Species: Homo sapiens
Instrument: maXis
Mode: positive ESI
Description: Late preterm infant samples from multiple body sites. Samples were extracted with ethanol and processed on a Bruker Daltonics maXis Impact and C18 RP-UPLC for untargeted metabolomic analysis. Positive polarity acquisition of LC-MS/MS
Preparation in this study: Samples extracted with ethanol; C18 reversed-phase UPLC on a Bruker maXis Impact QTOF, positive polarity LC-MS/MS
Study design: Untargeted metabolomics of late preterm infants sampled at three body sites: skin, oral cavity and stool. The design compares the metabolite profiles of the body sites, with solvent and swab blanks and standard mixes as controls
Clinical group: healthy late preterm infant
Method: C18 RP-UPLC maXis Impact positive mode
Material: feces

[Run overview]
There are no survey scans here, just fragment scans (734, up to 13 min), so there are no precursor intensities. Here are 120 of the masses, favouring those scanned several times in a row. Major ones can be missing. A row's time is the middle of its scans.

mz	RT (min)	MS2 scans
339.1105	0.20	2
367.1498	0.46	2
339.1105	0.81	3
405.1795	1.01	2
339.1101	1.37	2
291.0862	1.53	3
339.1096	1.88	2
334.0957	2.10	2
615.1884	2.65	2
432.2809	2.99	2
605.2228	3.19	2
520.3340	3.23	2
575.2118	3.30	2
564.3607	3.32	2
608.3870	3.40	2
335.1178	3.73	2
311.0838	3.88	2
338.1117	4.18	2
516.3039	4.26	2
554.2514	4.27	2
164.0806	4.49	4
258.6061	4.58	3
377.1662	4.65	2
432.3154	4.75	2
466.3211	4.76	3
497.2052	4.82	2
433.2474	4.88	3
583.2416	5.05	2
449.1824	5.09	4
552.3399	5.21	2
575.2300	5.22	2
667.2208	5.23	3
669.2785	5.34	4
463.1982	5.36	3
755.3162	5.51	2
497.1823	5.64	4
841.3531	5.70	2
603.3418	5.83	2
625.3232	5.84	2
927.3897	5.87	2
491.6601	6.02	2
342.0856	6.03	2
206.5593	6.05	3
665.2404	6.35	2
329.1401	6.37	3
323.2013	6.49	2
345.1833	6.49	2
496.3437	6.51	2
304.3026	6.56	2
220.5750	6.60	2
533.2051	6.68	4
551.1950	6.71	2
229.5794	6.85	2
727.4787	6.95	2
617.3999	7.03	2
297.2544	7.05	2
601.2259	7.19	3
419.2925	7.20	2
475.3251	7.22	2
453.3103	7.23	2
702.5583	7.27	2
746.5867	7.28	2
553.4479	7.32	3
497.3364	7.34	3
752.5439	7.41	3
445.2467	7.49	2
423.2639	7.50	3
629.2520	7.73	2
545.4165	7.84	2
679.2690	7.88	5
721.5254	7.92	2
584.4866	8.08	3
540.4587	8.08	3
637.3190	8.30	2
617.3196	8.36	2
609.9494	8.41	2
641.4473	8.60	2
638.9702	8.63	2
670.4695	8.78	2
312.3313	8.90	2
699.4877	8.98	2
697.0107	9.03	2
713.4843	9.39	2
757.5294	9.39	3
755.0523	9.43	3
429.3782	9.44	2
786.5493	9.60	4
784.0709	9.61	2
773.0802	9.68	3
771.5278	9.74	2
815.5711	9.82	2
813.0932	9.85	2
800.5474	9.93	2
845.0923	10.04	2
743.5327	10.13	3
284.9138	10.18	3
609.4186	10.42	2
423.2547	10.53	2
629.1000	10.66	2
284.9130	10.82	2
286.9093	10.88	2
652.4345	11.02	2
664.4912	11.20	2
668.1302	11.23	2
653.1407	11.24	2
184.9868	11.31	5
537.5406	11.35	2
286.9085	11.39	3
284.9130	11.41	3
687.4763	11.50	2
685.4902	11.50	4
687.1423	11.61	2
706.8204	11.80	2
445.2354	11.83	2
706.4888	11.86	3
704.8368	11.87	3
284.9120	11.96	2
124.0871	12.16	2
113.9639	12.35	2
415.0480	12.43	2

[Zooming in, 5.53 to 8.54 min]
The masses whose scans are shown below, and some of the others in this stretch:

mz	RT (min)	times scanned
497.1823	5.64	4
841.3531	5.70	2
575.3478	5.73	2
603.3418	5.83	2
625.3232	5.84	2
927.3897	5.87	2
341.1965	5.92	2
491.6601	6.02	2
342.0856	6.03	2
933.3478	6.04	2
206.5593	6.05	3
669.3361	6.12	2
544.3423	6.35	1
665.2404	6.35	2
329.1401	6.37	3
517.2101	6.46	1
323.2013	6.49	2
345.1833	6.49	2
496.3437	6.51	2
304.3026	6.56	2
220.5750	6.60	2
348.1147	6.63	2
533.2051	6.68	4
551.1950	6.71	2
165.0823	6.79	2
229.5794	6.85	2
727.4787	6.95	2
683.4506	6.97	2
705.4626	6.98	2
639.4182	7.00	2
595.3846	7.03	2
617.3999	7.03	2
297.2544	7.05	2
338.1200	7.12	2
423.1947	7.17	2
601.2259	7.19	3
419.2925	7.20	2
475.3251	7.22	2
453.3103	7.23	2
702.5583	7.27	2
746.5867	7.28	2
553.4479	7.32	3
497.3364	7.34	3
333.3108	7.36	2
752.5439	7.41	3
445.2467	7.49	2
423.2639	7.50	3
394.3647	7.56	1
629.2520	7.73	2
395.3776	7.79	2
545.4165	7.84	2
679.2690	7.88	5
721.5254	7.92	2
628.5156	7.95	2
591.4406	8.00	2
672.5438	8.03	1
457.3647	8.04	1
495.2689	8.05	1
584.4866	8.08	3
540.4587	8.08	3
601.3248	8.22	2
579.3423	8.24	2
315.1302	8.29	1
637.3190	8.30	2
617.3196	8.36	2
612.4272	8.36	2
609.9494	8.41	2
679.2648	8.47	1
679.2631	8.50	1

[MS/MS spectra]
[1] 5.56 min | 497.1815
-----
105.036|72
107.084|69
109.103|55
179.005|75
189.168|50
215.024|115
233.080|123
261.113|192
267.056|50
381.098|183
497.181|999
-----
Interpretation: Likely formula C25H30O9 ([M+Na]+, ion C25H30NaO9+). Confidence 0.86. Class: Benzene and substituted derivatives. This scan alone may not settle the call.
Peak formulas, by exact mass: 497.181 = C25H30NaO9+ precursor; 381.098 = C19H18NaO7+; 109.103 = C8H13+; 105.036 = C7H5O+

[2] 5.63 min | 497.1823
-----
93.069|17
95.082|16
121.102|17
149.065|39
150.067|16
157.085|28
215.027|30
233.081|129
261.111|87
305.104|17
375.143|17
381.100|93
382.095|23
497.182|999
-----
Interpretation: Likely formula C25H30O9 ([M+Na]+, ion C25H30NaO9+). Confidence 0.87. Class: Benzene and substituted derivatives.
Peak formulas, by exact mass: 497.182 = C25H30NaO9+ precursor; 381.100 = C19H18NaO7+; 121.102 = C9H13+

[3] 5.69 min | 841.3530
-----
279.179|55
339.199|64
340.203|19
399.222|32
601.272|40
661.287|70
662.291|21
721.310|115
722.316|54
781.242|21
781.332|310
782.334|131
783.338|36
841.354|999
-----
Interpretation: Neutral losses: C2H4O2 to 781.332, C6H12O6 to 661.287.

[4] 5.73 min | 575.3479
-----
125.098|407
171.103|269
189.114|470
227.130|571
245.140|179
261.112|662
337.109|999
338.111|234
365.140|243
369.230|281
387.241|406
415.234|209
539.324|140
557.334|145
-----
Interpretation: Best ion formula, uncertain: C29H51O11+. Confidence 0.72.
Peak formulas, by exact mass: 557.334 = C29H49O10+ (H2O lost); 539.324 = C29H47O9+ (2 H2O lost); 415.234 = C21H35O8+; 387.241 = C20H35O7+; 369.230 = C20H33O6+; 261.112 = C15H17O4+; 245.140 = C12H21O5+; 227.130 = C12H19O4+; 189.114 = C9H17O4+; 171.103 = C9H15O3+; 125.098 = C8H13O+

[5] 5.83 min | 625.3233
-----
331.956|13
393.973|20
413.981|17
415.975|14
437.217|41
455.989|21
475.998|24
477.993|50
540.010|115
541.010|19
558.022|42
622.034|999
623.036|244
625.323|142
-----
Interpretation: Best ion formula, uncertain: C30H50NaO12+. This scan alone may not settle the call. Much of the strong signal is not assigned to this ion.

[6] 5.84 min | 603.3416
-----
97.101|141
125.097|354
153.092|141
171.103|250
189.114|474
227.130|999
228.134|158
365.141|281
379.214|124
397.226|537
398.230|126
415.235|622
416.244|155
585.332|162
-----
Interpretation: Best ion formula, uncertain: C30H51O12+. This ion alone may not settle the call. Confidence 0.81.
Peak formulas, by exact mass: 585.332 = C30H49O11+ (H2O lost); 415.235 = C21H35O8+; 397.226 = C21H33O7+; 379.214 = C21H31O6+; 227.130 = C12H19O4+; 189.114 = C9H17O4+; 171.103 = C9H15O3+; 153.092 = C9H13O2+; 125.097 = C8H13O+; 97.101 = C7H13+

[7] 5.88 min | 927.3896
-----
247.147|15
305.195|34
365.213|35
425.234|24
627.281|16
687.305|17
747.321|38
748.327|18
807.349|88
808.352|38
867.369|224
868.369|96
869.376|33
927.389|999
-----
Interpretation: Neutral losses: C2H4O2 to 867.369, C6H12O6 to 747.321.

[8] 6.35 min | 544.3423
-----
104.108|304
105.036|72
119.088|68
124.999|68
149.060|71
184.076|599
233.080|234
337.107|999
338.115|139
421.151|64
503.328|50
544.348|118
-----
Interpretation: lysophosphatidylcholine; LPC 20:4; C28H50NO7P; [M+H]+.
Peak formulas, by exact mass: 544.348 = C28H51NO7P+ precursor; 149.060 = C9H9O2+; 124.999 = C2H6O4P+; 104.108 = C5H14NO+

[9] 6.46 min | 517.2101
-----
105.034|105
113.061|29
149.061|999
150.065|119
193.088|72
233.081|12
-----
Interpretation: The ion is C27H33O10+. This ion alone may not settle the call. Confidence 0.92.
Peak formulas, by exact mass: 193.088 = C11H13O3+; 149.061 = C9H9O2+; 105.034 = C7H5O+

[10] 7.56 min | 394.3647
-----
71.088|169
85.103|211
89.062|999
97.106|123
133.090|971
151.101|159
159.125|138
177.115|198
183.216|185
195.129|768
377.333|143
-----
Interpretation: Low-mass fragments fit 85.103 C6H13+, 71.088 C5H11+.

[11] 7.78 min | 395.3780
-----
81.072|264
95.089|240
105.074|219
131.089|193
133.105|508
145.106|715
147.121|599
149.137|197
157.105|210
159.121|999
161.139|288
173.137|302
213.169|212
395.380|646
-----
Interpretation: Low-mass fragments fit 81.072 C6H9+.

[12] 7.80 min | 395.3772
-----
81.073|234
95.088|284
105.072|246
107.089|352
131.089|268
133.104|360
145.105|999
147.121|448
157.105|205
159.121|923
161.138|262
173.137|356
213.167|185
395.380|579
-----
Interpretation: No confident match or formula.

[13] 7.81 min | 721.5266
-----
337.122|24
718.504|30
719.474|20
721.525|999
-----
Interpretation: Best ion formula, uncertain: C40H74NaO9+. This ion alone may not settle the call.

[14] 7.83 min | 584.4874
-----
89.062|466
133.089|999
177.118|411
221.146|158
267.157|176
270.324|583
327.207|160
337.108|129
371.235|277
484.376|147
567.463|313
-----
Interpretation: Neutral losses: NH3 to 567.463. Low-mass fragments fit 89.062 C4H9O2+. Commonly read as 89.062 (polyethylene glycol unit), though other structures fit.

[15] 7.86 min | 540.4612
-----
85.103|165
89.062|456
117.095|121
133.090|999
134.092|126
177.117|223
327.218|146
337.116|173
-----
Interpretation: Best ion formula, uncertain: C32H62NO5+. This scan alone may not settle the call. Confidence 0.67.
Peak formulas, by exact mass: 327.218 = C18H31O5+; 85.103 = C6H13+

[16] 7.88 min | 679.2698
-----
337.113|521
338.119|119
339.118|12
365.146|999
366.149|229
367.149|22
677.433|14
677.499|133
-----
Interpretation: Ranked ion formulas (unconfirmed): C33H43O15+ 0.09.

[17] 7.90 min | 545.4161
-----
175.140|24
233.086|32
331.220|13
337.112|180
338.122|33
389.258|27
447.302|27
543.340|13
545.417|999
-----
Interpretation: Best ion formula, uncertain: C32H58NaO5+. This ion alone may not settle the call.

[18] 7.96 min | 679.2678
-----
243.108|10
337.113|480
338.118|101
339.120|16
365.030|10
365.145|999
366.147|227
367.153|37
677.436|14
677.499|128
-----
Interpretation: Ranked ion formulas (unconfirmed): C33H43O15+ 0.23.

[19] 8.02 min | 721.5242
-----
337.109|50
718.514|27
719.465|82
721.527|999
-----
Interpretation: Best ion formula, uncertain: C40H74NaO9+. This ion alone may not settle the call.

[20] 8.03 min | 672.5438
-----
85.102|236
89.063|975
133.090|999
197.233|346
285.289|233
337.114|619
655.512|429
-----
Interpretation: Best ion formula, uncertain: C38H74NO8+. This scan alone may not settle the call.

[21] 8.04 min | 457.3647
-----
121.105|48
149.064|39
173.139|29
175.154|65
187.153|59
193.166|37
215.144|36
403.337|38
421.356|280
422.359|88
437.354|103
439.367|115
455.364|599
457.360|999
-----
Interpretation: Best ion formula, uncertain: C30H47O3+. What was isolated is the M+2 isotope of that ion.

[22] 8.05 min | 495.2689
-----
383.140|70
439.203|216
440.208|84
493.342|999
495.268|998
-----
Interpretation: The ion is C30H40O4P+. This scan alone may not settle the call.

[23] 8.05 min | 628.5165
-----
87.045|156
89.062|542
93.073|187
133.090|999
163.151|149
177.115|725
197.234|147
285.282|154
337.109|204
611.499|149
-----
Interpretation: Low-mass fragments fit 163.151 C12H19+, 89.062 C4H9O2+, 87.045 C4H7O2+. Commonly read as 89.062 (polyethylene glycol unit), though other structures fit.

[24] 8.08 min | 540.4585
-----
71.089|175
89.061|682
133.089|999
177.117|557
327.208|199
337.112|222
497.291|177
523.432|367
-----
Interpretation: Neutral losses: NH3 to 523.432. Low-mass fragments fit 89.061 C4H9O2+. Commonly read as 89.061 (polyethylene glycol unit), though other structures fit.

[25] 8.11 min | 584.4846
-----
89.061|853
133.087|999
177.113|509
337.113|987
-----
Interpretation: [M+NH4]+ of C30H62O9; a weak lead is CCCCCCCCCCCCCCOCCOCCOCCOCCOCCOCCOCCOCCO or something close to it. This scan alone may not settle the call. Confidence 0.52.
Peak formulas, by exact mass: 177.113 = C8H17O4+; 133.087 = C6H13O3+; 89.061 = C4H9O2+

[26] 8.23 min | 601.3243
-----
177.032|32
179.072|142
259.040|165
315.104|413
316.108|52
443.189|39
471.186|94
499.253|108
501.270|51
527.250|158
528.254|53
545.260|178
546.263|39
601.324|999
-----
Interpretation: Ranked ion formulas (unconfirmed): C28H50NaO12+ 0.13. Neutral losses: C4H8 to 545.260.

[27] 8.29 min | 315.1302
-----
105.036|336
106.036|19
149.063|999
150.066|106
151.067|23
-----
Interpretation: Ranked ion formulas (unconfirmed): C16H19N4OS+ 0.31.

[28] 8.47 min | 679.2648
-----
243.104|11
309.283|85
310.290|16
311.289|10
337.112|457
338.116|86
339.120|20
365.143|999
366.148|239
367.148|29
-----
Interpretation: Ranked ion formulas (unconfirmed): C33H43O15+ 0.45.

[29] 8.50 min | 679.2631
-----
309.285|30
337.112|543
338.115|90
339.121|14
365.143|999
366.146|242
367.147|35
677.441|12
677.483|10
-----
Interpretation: Ranked ion formulas (unconfirmed): C33H43O15+ 0.42.

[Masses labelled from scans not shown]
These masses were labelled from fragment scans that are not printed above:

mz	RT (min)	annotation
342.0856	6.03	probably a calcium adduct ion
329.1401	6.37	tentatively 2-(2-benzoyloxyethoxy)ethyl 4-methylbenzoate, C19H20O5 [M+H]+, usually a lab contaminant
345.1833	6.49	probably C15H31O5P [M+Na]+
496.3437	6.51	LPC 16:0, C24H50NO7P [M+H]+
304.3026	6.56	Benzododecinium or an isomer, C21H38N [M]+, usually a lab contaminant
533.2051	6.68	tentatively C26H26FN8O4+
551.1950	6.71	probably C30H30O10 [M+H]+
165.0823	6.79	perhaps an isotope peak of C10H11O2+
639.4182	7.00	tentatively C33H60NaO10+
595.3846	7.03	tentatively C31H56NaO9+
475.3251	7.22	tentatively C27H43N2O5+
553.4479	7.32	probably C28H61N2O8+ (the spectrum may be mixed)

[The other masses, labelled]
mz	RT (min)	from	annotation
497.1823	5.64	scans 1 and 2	probably C25H30O9 [M+Na]+
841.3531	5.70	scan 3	not assigned
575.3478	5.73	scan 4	tentatively C29H51O11+
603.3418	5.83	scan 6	tentatively C30H51O12+
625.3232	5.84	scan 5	tentatively C30H50NaO12+ (the spectrum may be mixed)
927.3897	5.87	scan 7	not assigned
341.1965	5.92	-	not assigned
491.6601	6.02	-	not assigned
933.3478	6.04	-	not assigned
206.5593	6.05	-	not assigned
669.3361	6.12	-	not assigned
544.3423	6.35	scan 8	LPC 20:4, C28H50NO7P [M+H]+
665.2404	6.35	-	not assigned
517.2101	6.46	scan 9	probably C27H33O10+
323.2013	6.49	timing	probably [M+H]+ of the molecule that gives 345.1833 (C15H31O5P)
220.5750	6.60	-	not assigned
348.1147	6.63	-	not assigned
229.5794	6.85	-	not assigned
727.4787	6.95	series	probably an ethoxylated polymer, one of a series with steps of C2H4O
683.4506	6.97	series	probably an ethoxylated polymer, one of a series with steps of C2H4O
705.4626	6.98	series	probably an ethoxylated polymer, one of a series with steps of C2H4O
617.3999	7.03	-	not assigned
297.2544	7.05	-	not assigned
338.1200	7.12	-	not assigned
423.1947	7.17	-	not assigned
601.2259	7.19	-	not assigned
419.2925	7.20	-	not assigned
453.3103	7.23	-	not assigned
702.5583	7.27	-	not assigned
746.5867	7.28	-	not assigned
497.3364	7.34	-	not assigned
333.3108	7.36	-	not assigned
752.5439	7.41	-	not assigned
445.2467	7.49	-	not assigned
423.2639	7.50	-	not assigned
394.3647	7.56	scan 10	not assigned
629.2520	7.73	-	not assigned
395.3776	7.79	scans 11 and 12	not assigned
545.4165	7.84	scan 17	tentatively C32H58NaO5+
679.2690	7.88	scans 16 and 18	not assigned
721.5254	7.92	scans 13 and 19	tentatively C40H74NaO9+
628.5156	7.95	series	probably an ethoxylated polymer, one of a series with steps of C2H4O
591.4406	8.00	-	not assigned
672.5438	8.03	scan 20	tentatively C38H74NO8+, in a PEG-type series, so probably a contaminant
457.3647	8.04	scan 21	perhaps an isotope peak of C30H47O3+
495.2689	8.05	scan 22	probably C30H40O4P+
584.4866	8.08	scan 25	tentatively CCCCCCCCCCCCCCOCCOCCOCCOCCOCCOCCOCCOCCO or an isomer, C30H62O9 [M+NH4]+, usually a lab contaminant
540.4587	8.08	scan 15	tentatively C32H62NO5+, in a PEG-type series, so probably a contaminant
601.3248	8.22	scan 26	not assigned
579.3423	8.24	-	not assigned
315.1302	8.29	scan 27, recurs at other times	not assigned (perhaps background, or a peak's tail)
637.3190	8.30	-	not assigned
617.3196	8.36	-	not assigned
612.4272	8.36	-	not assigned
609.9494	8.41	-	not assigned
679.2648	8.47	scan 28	not assigned
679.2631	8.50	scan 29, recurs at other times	not assigned (perhaps background, or a peak's tail)

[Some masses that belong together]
- At 6.49 min, 2 masses probably come from one molecule, C15H31O5P: 345.1833 [M+Na]+ and 323.2013 [M+H]+.